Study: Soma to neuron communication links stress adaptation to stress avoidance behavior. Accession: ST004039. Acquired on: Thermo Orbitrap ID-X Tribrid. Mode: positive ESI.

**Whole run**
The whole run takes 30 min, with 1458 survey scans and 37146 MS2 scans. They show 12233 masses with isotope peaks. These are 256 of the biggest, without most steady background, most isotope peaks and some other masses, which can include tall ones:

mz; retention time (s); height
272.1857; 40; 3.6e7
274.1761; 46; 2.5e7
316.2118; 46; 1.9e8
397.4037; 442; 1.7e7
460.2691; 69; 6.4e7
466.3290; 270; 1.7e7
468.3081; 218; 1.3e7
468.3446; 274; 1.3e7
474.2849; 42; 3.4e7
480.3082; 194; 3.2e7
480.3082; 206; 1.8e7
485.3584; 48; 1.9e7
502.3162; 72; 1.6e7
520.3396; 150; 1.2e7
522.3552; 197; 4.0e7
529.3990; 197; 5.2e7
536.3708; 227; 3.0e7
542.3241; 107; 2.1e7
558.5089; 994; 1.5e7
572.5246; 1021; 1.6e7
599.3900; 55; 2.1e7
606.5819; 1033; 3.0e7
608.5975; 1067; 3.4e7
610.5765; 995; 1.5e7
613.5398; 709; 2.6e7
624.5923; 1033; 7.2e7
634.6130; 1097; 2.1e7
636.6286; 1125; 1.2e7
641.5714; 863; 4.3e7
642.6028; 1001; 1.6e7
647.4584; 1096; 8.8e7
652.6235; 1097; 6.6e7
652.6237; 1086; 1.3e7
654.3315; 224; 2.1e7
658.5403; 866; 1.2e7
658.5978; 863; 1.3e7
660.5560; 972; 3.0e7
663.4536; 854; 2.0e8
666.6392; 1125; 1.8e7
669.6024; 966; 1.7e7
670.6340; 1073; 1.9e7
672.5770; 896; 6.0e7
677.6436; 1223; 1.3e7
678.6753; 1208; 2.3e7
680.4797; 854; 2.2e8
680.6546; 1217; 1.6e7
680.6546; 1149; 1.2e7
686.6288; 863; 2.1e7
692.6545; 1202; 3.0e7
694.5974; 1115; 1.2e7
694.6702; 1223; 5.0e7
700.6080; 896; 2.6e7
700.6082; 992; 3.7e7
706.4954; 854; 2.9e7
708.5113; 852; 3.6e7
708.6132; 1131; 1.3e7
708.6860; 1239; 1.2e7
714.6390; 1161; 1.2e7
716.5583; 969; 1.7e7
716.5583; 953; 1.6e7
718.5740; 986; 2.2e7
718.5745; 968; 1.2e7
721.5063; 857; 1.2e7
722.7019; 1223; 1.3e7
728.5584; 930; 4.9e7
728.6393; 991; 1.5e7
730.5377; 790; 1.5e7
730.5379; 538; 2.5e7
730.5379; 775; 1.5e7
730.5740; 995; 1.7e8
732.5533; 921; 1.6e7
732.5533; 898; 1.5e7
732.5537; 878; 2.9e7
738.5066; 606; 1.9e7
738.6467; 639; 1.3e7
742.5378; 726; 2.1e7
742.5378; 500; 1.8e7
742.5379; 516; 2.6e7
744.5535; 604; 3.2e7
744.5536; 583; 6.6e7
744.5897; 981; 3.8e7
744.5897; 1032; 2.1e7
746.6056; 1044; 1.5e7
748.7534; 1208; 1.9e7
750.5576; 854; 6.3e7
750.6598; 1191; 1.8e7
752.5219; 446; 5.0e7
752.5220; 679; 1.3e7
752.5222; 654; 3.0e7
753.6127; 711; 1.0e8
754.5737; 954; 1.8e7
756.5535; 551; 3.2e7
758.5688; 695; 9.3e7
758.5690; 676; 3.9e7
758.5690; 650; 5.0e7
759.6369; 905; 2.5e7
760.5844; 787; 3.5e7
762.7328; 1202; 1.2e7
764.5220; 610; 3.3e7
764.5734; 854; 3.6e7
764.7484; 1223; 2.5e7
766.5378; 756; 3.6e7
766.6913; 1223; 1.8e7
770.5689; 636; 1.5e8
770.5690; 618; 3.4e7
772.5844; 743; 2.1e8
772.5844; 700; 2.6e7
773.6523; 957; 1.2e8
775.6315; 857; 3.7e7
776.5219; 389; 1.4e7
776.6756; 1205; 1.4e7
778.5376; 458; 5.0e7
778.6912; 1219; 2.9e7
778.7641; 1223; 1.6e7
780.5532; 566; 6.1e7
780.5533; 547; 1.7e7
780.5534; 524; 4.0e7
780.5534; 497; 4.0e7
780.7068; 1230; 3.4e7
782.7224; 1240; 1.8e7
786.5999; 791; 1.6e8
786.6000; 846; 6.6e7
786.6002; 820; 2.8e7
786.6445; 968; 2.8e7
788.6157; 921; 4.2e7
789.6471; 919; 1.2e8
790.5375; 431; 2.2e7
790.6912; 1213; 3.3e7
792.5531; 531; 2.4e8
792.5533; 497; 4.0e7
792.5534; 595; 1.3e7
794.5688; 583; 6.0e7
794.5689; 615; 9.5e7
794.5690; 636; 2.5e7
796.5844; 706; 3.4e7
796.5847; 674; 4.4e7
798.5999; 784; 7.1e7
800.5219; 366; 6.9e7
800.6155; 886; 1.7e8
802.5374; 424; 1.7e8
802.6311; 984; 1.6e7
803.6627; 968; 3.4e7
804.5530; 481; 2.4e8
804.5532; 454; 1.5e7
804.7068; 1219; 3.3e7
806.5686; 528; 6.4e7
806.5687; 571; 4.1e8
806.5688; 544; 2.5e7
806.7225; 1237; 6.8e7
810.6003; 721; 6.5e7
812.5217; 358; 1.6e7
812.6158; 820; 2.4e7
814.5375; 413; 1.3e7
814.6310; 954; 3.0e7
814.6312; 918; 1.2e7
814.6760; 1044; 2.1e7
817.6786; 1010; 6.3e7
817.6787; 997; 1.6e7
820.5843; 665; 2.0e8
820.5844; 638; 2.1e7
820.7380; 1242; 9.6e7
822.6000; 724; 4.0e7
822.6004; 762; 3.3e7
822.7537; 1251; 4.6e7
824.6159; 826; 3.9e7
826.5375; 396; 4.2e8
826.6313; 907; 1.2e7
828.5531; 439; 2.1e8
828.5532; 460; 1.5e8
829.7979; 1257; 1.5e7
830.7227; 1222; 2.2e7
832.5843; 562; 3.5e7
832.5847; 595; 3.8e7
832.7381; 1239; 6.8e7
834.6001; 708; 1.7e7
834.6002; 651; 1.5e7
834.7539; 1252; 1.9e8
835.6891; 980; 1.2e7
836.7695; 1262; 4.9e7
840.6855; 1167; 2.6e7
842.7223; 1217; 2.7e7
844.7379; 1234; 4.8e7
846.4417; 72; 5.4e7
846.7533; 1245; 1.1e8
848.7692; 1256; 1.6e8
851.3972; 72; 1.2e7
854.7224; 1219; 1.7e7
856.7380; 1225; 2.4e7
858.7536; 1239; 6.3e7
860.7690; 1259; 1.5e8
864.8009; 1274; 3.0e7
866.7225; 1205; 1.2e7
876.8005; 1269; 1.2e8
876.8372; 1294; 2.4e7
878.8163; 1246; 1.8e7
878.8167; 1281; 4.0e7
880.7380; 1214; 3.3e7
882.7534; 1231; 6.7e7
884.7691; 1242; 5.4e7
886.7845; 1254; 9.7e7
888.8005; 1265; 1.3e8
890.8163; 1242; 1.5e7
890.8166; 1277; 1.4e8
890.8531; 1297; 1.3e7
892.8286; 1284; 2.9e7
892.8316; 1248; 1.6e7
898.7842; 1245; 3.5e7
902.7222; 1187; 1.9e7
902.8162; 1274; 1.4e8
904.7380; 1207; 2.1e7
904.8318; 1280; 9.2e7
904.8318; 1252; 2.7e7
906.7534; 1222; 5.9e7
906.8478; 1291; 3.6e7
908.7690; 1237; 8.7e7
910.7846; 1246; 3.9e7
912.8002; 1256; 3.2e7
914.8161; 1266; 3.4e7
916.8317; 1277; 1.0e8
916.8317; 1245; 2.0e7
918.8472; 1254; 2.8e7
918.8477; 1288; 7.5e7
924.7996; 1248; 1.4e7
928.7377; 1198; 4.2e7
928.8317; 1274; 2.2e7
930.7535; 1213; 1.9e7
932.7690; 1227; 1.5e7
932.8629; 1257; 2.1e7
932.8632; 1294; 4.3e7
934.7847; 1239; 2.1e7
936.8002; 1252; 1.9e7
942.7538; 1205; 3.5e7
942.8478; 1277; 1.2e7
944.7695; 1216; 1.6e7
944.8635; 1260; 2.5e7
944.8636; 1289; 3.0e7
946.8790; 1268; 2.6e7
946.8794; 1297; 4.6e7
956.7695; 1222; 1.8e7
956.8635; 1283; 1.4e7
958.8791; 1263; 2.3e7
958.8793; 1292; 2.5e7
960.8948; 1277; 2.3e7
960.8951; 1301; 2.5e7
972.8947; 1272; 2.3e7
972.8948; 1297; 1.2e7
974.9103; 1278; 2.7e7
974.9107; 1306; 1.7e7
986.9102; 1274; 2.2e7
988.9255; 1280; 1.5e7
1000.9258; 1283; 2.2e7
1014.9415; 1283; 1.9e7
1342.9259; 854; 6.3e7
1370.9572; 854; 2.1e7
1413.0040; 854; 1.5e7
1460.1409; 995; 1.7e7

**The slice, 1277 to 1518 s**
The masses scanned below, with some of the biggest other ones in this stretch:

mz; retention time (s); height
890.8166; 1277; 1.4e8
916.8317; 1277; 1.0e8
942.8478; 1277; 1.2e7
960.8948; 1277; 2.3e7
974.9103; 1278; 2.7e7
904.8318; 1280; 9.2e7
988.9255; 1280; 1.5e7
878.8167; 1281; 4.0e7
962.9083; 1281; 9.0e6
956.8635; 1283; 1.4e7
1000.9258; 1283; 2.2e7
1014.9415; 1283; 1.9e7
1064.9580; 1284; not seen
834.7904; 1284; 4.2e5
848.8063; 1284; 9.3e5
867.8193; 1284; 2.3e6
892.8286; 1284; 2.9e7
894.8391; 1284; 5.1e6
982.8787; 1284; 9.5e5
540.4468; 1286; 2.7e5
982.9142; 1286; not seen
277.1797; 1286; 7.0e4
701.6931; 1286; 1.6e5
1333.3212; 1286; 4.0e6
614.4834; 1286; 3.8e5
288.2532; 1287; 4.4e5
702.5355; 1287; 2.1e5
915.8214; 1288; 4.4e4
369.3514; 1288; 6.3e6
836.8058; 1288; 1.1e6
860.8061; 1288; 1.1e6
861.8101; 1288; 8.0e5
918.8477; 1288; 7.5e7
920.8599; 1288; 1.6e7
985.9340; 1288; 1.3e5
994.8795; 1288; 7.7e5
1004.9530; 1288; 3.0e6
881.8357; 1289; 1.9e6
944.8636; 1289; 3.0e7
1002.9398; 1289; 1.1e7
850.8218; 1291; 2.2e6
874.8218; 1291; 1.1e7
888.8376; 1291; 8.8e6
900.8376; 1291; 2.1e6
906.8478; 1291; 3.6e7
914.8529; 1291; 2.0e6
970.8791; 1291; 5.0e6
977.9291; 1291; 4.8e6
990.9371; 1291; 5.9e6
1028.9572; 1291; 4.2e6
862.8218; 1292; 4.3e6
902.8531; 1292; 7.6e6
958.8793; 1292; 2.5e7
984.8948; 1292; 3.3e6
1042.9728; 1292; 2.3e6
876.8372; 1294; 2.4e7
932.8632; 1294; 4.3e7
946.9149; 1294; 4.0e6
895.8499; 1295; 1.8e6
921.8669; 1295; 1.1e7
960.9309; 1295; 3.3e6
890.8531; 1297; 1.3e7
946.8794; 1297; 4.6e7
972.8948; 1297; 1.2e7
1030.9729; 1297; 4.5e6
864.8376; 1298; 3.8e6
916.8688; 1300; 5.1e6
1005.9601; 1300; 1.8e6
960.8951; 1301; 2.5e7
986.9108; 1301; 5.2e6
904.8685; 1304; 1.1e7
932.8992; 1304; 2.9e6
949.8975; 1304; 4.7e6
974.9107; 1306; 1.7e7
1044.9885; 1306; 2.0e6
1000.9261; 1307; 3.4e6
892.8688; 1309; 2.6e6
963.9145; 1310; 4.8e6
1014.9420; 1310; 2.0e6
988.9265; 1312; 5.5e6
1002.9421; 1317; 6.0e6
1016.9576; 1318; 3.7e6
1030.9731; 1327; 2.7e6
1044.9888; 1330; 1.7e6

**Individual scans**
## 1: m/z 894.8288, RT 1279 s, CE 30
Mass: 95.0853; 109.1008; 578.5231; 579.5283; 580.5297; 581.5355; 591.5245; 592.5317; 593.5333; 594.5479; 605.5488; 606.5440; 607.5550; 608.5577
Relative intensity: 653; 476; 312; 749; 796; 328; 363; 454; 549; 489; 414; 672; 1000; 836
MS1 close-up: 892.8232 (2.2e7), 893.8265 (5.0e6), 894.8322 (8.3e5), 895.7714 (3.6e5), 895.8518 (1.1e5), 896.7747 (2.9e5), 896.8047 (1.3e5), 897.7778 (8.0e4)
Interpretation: Tentative composition C56H110NO6+. What was isolated is the M+2 isotope of that ion.

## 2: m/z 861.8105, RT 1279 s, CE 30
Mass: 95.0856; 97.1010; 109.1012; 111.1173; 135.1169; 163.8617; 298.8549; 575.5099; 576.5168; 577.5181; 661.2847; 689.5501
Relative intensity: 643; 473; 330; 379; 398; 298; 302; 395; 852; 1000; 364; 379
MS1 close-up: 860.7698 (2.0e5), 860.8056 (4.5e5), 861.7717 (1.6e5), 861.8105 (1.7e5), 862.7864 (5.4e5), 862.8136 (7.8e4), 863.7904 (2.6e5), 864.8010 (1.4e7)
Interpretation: Tentative composition C55H106NO5+.

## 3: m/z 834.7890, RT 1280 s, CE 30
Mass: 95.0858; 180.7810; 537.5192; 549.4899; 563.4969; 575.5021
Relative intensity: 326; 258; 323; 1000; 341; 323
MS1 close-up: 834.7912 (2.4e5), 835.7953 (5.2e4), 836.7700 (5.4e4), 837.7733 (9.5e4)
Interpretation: Tentative composition C53H104NO5+.

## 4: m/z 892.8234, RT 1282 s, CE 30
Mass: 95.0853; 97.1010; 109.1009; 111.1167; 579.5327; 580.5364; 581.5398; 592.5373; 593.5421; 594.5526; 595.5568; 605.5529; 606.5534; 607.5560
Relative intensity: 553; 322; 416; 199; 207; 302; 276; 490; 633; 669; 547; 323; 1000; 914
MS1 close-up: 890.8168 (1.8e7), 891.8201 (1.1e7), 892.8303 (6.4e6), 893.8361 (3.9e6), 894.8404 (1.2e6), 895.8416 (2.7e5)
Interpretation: The ion is C56H108NO6+. What was isolated is the M+2 isotope of that ion.

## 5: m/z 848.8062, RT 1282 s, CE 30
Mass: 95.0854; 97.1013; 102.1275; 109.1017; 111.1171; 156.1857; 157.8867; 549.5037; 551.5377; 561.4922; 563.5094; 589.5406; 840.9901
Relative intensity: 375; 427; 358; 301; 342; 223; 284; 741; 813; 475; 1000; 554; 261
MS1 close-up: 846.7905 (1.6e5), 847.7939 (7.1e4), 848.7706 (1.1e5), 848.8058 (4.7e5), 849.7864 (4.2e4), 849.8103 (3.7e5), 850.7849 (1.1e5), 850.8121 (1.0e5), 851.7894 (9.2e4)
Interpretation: The ion is C54H106NO5+. Estimated probability 0.95. Class: Glycerolipids.
Assigned peaks:
m/z 95.0854 C7H11+
m/z 97.1013 C7H13+
m/z 109.1017 C8H13+
m/z 111.1171 C8H15+
m/z 551.5377 C36H71O3+
m/z 589.5406 C38H71NO3+•

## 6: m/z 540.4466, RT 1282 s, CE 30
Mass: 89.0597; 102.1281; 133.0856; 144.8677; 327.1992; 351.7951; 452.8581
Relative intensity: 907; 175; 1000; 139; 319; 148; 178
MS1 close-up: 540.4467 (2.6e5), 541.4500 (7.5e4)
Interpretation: Tentatively CCCCCCCCCCCCCCOCCOCCOCCOCCOCCOCCOCCO or a related isomer (C28H58O8, [M+NH4]+). Estimated probability 0.58. Class: Organooxygen compounds.

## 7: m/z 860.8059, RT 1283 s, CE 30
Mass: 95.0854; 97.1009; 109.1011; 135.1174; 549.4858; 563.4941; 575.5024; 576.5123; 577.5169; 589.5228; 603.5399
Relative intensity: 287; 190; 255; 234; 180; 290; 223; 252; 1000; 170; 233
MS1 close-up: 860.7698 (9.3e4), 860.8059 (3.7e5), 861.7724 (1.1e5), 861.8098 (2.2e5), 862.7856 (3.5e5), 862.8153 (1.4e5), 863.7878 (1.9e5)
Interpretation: Tentative composition C55H106NO5+.
Assigned peaks:
m/z 95.0854 C7H11+
m/z 97.1009 C7H13+
m/z 109.1011 C8H13+
m/z 135.1174 C10H15+
m/z 549.4858 C35H65O4+
m/z 575.5024 C37H67O4+
m/z 577.5169 C37H69O4+

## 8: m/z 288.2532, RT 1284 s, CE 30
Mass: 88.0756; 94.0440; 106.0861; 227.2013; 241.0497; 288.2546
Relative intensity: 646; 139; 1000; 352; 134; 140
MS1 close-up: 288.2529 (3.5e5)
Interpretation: Lauryl diethanolamide, CCCCCCCCCCCC(=O)N(CCO)CCO or a close isomer (C16H33NO3, [M+H]+). Estimated probability 0.98. Class: Fatty Acyls.
Structure candidates for C16H33NO3 [M+H]+, most likely first:
16% Lauryl diethanolamide, CCCCCCCCCCCC(=O)N(CCO)CCO
84% other
Assigned peaks:
m/z 88.0756 C4H10NO+
m/z 106.0861 C4H12NO2+
m/z 288.2546 precursor

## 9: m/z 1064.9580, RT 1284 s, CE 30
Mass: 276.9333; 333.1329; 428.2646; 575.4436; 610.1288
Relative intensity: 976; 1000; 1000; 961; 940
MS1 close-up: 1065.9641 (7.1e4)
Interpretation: Tentative composition C69H126NO6+.

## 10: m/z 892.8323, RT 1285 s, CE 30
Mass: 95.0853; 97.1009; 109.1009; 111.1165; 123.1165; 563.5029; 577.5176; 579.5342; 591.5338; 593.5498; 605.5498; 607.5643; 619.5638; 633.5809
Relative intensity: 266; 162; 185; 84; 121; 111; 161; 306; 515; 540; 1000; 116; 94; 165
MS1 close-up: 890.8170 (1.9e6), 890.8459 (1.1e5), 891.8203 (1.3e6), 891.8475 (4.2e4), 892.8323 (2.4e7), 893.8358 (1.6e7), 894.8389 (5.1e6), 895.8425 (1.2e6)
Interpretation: triacylglycerol; TG 53:1; C56H106O6; [M+NH4]+. Sum composition; the individual chains are not resolved.
Assigned peaks:
m/z 95.0853 C7H11+
m/z 97.1009 C7H13+
m/z 109.1009 C8H13+
m/z 111.1165 C8H15+
m/z 123.1165 C9H15+
m/z 563.5029 C36H67O4+
m/z 577.5176 C37H69O4+
m/z 579.5342 C37H71O4+
m/z 591.5338 C38H71O4+
m/z 593.5498 C38H73O4+
m/z 605.5498 C39H73O4+
m/z 607.5643 C39H75O4+
m/z 619.5638 C40H75O4+
m/z 633.5809 C41H77O4+

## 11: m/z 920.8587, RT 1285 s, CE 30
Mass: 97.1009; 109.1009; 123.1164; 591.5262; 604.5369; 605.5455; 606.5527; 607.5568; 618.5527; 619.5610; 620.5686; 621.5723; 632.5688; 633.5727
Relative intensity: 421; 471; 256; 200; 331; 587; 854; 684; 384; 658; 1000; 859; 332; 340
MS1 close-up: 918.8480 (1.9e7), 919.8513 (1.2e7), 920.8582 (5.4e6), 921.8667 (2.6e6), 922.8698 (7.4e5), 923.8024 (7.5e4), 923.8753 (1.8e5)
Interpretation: By mass alone: 123.1164 C9H15+, 109.1009 C8H13+, 97.1009 C7H13+.

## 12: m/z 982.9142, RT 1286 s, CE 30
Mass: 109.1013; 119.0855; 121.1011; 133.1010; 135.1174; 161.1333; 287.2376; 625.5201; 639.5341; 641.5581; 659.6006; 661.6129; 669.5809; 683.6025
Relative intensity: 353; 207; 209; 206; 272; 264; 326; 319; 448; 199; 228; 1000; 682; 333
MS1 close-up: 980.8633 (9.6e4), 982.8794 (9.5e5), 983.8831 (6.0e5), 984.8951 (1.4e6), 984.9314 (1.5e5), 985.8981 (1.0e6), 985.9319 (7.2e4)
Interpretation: By mass alone: 133.1010 C10H13+, 121.1011 C9H13+, 119.0855 C9H11+, 109.1013 C8H13+.

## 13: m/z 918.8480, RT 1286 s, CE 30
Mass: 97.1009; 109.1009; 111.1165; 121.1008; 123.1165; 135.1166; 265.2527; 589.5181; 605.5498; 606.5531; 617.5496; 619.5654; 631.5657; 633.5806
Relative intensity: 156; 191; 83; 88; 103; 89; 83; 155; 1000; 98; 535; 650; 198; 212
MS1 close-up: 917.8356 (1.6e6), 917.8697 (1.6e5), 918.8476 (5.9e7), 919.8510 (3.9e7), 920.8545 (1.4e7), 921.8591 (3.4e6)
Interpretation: Lipid: TG 55:2 (C58H108O6, [M+NH4]+).
Assigned peaks:
m/z 97.1009 C7H13+
m/z 109.1009 C8H13+
m/z 111.1165 C8H15+
m/z 121.1008 C9H13+
m/z 123.1165 C9H15+
m/z 135.1166 C10H15+
m/z 265.2527 C18H33O+
m/z 589.5181 C38H69O4+
m/z 605.5498 C39H73O4+
m/z 617.5496 C40H73O4+
m/z 619.5654 C40H75O4+
m/z 631.5657 C41H75O4+
m/z 633.5806 C41H77O4+

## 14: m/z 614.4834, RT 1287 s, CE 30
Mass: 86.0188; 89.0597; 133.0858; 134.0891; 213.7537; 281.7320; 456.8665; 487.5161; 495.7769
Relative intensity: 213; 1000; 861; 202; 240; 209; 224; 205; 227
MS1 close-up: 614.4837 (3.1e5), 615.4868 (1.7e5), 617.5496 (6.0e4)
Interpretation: Tentative composition C31H68NO10+. Estimated probability 0.69.
Structure candidates for C31H64O10 [M+NH4]+, most likely first:
22% CCCCCCCCCCCCCOCCOCCOCCOCCOCCOCCOCCOCCOCCO
78% other
Assigned peaks:
m/z 89.0597 C4H9O2+
m/z 133.0858 C6H13O3+

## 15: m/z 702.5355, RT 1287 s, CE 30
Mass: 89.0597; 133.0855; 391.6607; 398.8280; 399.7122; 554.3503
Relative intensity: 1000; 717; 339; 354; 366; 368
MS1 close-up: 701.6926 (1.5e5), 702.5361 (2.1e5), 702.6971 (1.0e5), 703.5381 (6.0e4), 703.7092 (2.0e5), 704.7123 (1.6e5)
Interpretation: Tentative composition C35H76NO12+. Estimated probability 0.55.
Assigned peaks:
m/z 89.0597 C4H9O2+
m/z 133.0855 C6H13O3+

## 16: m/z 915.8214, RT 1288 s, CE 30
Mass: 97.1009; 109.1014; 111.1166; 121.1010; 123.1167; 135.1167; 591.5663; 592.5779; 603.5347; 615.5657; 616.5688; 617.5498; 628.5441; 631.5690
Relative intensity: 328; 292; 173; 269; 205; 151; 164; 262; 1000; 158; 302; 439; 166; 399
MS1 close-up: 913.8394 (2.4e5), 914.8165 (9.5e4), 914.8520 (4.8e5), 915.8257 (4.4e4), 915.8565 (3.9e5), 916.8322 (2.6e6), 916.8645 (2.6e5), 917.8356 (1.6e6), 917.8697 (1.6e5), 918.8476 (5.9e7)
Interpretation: Tentative composition C58H108NO6+. The spectrum may be mixed.

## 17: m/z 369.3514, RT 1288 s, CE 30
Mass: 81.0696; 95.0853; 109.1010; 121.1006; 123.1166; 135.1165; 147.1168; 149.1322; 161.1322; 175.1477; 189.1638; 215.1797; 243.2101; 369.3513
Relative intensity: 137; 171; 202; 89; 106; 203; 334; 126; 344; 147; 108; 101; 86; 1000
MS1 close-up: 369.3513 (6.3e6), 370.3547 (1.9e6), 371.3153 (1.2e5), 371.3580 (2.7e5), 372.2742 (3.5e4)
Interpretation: The ion is C27H45+. Estimated probability 1.00. Class: Steroids and steroid derivatives.
Assigned peaks:
m/z 81.0696 C6H9+
m/z 95.0853 C7H11+
m/z 109.1010 C8H13+
m/z 121.1006 C9H13+
m/z 123.1166 C9H15+
m/z 135.1165 C10H15+
m/z 147.1168 C11H15+
m/z 149.1322 C11H17+
m/z 161.1322 C12H17+
m/z 175.1477 C13H19+
m/z 189.1638 C14H21+
m/z 215.1797 C16H23+
m/z 243.2101 C18H27+
m/z 369.3513 precursor

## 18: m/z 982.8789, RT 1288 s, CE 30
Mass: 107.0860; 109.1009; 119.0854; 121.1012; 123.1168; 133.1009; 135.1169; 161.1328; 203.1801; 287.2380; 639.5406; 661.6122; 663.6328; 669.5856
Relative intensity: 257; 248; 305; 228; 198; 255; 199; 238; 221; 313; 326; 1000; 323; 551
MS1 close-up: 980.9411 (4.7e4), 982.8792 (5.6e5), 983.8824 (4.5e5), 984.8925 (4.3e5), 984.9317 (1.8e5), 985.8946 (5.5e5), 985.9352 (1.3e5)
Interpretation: The ion is C63H116NO6+. Estimated probability 1.00. Class: Glycerolipids.
Assigned peaks:
m/z 107.0860 C8H11+
m/z 109.1009 C8H13+
m/z 119.0854 C9H11+
m/z 121.1012 C9H13+
m/z 123.1168 C9H15+
m/z 133.1009 C10H13+
m/z 135.1169 C10H15+
m/z 161.1328 C12H17+
m/z 661.6122 C43H81O4+

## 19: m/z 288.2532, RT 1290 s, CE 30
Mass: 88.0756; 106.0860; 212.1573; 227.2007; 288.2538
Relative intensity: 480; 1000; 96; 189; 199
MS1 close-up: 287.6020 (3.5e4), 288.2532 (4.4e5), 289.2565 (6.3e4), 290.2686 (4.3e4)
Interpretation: Lauryl diethanolamide, CCCCCCCCCCCC(=O)N(CCO)CCO or a close isomer (C16H33NO3, [M+H]+). Estimated probability 0.99. Class: Fatty Acyls.
Structure candidates for C16H33NO3 [M+H]+, most likely first:
16% Lauryl diethanolamide, CCCCCCCCCCCC(=O)N(CCO)CCO
84% other
Assigned peaks:
m/z 88.0756 C4H10NO+
m/z 106.0860 C4H12NO2+
m/z 227.2007 C14H27O2+ loss of C2H7NO
m/z 288.2538 precursor

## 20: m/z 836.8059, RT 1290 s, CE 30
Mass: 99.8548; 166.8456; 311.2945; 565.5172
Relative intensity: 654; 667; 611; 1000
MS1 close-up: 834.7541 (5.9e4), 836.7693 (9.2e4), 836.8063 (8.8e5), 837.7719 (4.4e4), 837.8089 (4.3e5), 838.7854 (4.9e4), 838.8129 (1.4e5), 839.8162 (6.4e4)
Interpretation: Tentative composition C53H106NO5+.
Assigned peaks:
m/z 311.2945 C20H39O2+
m/z 565.5172 C36H69O4+

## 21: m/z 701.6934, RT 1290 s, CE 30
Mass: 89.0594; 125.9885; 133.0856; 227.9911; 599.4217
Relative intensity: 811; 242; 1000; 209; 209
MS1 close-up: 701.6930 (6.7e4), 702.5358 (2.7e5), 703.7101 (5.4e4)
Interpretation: By mass alone: 133.0856 C6H13O3+, 89.0594 C4H9O2+.

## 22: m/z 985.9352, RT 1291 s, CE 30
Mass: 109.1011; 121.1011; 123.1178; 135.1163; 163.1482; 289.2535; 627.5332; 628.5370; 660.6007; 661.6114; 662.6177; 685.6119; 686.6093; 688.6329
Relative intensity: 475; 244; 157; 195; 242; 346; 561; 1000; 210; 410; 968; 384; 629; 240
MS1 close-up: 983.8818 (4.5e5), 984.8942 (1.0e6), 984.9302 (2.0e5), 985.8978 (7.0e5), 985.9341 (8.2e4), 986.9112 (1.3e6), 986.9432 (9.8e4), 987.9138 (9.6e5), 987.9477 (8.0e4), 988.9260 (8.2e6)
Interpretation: By mass alone: 163.1482 C12H19+, 135.1163 C10H15+, 121.1011 C9H13+, 109.1011 C8H13+. The spectrum may be mixed.

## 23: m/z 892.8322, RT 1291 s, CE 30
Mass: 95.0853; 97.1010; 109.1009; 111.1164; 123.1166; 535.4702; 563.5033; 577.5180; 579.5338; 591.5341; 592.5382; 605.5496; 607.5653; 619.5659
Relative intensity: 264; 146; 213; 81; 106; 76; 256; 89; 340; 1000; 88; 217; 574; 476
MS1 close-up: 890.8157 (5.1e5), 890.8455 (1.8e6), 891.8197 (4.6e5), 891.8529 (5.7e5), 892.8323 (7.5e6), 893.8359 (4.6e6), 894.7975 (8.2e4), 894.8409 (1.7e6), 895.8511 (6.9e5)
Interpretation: Lipid: TG 53:1 (C56H106O6, [M+NH4]+).
Assigned peaks:
m/z 95.0853 C7H11+
m/z 97.1010 C7H13+
m/z 109.1009 C8H13+
m/z 111.1164 C8H15+
m/z 123.1166 C9H15+
m/z 535.4702 C34H63O4+
m/z 563.5033 C36H67O4+
m/z 577.5180 C37H69O4+
m/z 579.5338 C37H71O4+
m/z 591.5341 C38H71O4+
m/z 605.5496 C39H73O4+
m/z 607.5653 C39H75O4+
m/z 619.5659 C40H75O4+

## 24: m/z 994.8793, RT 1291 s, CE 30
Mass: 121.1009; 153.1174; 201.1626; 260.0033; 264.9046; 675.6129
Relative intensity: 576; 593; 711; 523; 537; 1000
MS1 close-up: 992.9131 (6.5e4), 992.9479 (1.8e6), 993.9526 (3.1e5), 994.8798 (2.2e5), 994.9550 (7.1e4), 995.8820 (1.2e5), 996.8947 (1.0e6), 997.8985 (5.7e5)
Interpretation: Tentative composition C64H116NO6+. Estimated probability 0.75.
Assigned peaks:
m/z 121.1009 C9H13+
m/z 201.1626 C15H21+
m/z 675.6129 C43H81NO4+•

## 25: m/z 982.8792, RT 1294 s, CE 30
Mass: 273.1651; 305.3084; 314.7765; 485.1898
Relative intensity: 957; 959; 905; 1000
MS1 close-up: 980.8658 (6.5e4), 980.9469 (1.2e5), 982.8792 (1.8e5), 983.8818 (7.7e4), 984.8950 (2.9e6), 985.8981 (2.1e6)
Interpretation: Tentative composition C63H116NO6+.

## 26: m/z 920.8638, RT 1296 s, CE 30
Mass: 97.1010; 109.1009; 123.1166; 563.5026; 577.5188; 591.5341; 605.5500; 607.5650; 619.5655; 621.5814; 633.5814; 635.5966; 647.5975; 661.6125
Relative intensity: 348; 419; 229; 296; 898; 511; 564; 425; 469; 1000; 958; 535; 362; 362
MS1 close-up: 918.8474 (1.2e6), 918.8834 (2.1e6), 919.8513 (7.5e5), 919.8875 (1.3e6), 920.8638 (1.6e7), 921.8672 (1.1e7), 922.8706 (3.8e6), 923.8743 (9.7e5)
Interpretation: Lipid: TG 55:1 (C58H110O6, [M+NH4]+).
Assigned peaks:
m/z 97.1010 C7H13+
m/z 109.1009 C8H13+
m/z 123.1166 C9H15+
m/z 563.5026 C36H67O4+
m/z 577.5188 C37H69O4+
m/z 591.5341 C38H71O4+
m/z 605.5500 C39H73O4+
m/z 607.5650 C39H75O4+
m/z 619.5655 C40H75O4+
m/z 621.5814 C40H77O4+
m/z 633.5814 C41H77O4+
m/z 635.5966 C41H79O4+
m/z 647.5975 C42H79O4+
m/z 661.6125 C43H81O4+

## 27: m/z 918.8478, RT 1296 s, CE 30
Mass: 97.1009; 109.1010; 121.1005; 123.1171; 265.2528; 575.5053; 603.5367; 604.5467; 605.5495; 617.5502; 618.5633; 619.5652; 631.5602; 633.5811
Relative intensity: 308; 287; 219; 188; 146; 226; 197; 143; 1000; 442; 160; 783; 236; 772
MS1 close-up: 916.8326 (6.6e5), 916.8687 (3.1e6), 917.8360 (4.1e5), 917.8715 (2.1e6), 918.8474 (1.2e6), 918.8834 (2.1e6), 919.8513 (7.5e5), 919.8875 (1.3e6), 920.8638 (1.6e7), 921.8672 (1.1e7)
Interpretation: Ion C58H112NO6+, likely [M+NH4]+ of C58H108O6; structure open. Estimated probability 0.99. Class: Glycerolipids.
Assigned peaks:
m/z 97.1009 C7H13+
m/z 109.1010 C8H13+
m/z 121.1005 C9H13+
m/z 123.1171 C9H15+
m/z 265.2528 C18H33O+
m/z 605.5495 C39H73O4+
m/z 617.5502 C40H73O4+
m/z 619.5652 C40H75O4+
m/z 633.5811 C41H77O4+

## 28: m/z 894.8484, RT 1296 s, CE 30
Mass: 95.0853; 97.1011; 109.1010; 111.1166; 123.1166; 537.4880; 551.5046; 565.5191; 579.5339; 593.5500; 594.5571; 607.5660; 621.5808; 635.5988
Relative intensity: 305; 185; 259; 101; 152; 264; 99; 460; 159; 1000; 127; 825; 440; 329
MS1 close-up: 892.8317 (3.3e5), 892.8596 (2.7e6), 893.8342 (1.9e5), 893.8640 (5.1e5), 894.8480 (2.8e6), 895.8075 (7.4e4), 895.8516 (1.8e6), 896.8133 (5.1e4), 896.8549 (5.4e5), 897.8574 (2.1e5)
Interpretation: Lipid: TG 53:0 (C56H108O6, [M+NH4]+).
Assigned peaks:
m/z 95.0853 C7H11+
m/z 97.1011 C7H13+
m/z 109.1010 C8H13+
m/z 111.1166 C8H15+
m/z 123.1166 C9H15+
m/z 537.4880 C34H65O4+
m/z 565.5191 C36H69O4+
m/z 579.5339 C37H71O4+
m/z 593.5500 C38H73O4+
m/z 607.5660 C39H75O4+
m/z 621.5808 C40H77O4+

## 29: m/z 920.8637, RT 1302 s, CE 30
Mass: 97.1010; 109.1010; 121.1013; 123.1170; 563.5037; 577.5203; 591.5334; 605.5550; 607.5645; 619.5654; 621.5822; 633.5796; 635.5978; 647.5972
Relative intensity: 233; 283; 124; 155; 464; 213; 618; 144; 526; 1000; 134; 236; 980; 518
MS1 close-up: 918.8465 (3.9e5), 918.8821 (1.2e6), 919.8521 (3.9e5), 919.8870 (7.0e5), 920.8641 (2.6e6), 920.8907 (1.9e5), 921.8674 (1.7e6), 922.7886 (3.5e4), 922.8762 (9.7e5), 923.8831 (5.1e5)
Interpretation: Lipid: TG 55:1 (C58H110O6, [M+NH4]+).
Assigned peaks:
m/z 97.1010 C7H13+
m/z 109.1010 C8H13+
m/z 121.1013 C9H13+
m/z 123.1170 C9H15+
m/z 563.5037 C36H67O4+
m/z 591.5334 C38H71O4+
m/z 607.5645 C39H75O4+
m/z 619.5654 C40H75O4+
m/z 621.5822 C40H77O4+
m/z 633.5796 C41H77O4+
m/z 635.5978 C41H79O4+
m/z 647.5972 C42H79O4+

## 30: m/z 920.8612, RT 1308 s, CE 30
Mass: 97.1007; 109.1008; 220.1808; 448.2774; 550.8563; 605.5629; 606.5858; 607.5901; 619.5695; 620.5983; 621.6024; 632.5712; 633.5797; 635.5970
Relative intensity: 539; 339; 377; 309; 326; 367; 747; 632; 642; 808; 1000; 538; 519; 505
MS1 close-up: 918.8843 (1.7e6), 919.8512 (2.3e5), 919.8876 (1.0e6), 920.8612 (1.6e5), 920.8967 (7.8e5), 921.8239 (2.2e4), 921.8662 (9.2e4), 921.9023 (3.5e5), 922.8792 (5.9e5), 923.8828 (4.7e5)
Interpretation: The ion is C58H114NO6+. Estimated probability 0.94. Class: Glycerolipids. A better scan would help confirm this. The spectrum may be mixed.
Assigned peaks:
m/z 97.1007 C7H13+
m/z 109.1008 C8H13+
m/z 220.1808 C15H24O+•
m/z 632.5712 C41H76O4+•
m/z 633.5797 C41H77O4+
m/z 635.5970 C41H79O4+

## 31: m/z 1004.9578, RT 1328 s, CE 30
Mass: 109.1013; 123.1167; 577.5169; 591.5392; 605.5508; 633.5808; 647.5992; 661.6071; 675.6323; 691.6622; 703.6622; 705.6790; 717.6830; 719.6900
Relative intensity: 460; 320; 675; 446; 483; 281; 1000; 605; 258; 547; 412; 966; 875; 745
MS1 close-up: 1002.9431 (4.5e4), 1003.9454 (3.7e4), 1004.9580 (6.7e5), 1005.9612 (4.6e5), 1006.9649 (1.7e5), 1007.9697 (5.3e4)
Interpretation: triacylglycerol; TG 61:1; C64H122O6; [M+NH4]+.
Assigned peaks:
m/z 109.1013 C8H13+
m/z 123.1167 C9H15+
m/z 577.5169 C37H69O4+
m/z 605.5508 C39H73O4+
m/z 633.5808 C41H77O4+
m/z 719.6900 C47H91O4+

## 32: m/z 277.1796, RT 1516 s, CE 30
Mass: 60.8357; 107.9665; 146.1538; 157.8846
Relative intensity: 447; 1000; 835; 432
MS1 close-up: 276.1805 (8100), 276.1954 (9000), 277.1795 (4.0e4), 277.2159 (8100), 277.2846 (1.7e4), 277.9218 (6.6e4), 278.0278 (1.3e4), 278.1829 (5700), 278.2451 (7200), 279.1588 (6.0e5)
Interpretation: Tentative composition C17H25O3+. This ion alone may not settle the call. Much of the strong signal is not assigned to this ion. The spectrum may be mixed.

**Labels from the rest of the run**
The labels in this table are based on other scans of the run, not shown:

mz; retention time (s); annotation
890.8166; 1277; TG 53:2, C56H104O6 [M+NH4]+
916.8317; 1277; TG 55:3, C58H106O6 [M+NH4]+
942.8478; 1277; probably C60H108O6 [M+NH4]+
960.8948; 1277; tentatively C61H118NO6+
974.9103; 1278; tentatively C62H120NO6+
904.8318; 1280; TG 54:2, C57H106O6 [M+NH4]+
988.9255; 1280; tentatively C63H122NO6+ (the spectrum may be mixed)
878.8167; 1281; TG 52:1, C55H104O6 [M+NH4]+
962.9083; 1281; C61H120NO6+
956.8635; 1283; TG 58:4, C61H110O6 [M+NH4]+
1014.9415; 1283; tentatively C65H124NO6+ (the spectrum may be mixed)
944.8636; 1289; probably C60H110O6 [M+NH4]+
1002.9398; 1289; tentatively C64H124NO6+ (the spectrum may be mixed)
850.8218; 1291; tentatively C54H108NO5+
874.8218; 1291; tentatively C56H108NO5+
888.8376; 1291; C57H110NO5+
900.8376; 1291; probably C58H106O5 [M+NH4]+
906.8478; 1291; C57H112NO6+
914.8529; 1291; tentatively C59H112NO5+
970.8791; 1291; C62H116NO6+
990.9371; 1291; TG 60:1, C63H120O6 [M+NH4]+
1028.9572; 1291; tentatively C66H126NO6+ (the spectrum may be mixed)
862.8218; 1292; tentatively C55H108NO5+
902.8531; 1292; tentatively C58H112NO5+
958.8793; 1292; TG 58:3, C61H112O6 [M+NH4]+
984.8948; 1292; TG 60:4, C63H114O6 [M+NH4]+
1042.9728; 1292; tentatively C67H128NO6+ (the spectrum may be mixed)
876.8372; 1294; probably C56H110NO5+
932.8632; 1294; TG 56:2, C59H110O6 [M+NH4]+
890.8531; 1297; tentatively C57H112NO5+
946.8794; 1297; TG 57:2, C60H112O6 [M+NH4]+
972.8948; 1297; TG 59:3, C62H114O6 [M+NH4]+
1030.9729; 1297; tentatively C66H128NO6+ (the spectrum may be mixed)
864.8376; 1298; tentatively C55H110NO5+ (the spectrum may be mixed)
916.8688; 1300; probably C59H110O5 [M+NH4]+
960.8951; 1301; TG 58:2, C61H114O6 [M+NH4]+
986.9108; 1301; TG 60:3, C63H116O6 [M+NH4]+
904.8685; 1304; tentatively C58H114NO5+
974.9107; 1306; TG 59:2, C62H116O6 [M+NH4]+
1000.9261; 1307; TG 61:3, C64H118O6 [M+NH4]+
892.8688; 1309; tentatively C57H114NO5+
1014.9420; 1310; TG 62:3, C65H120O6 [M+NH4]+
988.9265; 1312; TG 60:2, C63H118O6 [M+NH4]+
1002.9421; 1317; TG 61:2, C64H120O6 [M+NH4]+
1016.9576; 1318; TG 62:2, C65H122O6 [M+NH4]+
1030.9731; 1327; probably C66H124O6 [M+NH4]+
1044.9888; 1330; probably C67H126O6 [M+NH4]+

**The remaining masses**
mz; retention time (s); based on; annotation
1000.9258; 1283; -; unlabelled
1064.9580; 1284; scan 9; tentatively C69H126NO6+ (not in the survey scan, so doubtful)
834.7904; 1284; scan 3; tentatively C53H104NO5+
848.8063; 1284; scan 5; C54H106NO5+
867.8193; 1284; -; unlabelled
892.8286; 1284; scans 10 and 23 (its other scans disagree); TG 53:1, C56H106O6 [M+NH4]+
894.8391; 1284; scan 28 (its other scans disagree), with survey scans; probably an isotope peak of 892.8286, and not the ion that its scan alone suggests
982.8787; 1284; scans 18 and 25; C63H116NO6+
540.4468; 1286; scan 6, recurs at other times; tentatively CCCCCCCCCCCCCCOCCOCCOCCOCCOCCOCCOCCO or an isomer, C28H58O8 [M+NH4]+, usually a lab contaminant (perhaps background, or a peak's tail)
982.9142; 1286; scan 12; unlabelled
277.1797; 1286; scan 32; tentatively C17H25O3+ (the spectrum may be mixed)
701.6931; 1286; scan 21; unlabelled
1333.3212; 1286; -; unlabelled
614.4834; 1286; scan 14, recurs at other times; tentatively C31H68NO10+ (perhaps background, or a peak's tail)
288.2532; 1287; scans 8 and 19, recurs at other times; Lauryl diethanolamide or an isomer, C16H33NO3 [M+H]+, usually a lab contaminant (perhaps background, or a peak's tail)
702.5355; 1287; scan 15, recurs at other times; tentatively C35H76NO12+ (perhaps background, or a peak's tail)
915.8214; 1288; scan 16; perhaps an isotope peak of C58H108NO6+
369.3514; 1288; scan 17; C27H45+
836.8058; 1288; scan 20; tentatively C53H106NO5+
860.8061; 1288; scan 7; tentatively C55H106NO5+
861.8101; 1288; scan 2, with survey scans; probably an isotope peak of 860.8061
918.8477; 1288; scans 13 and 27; TG 55:2, C58H108O6 [M+NH4]+
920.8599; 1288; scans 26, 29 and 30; TG 55:1, C58H110O6 [M+NH4]+
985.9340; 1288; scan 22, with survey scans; probably an isotope peak of 984.9304
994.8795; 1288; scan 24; tentatively C64H116NO6+
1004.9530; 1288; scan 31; TG 61:1, C64H122O6 [M+NH4]+
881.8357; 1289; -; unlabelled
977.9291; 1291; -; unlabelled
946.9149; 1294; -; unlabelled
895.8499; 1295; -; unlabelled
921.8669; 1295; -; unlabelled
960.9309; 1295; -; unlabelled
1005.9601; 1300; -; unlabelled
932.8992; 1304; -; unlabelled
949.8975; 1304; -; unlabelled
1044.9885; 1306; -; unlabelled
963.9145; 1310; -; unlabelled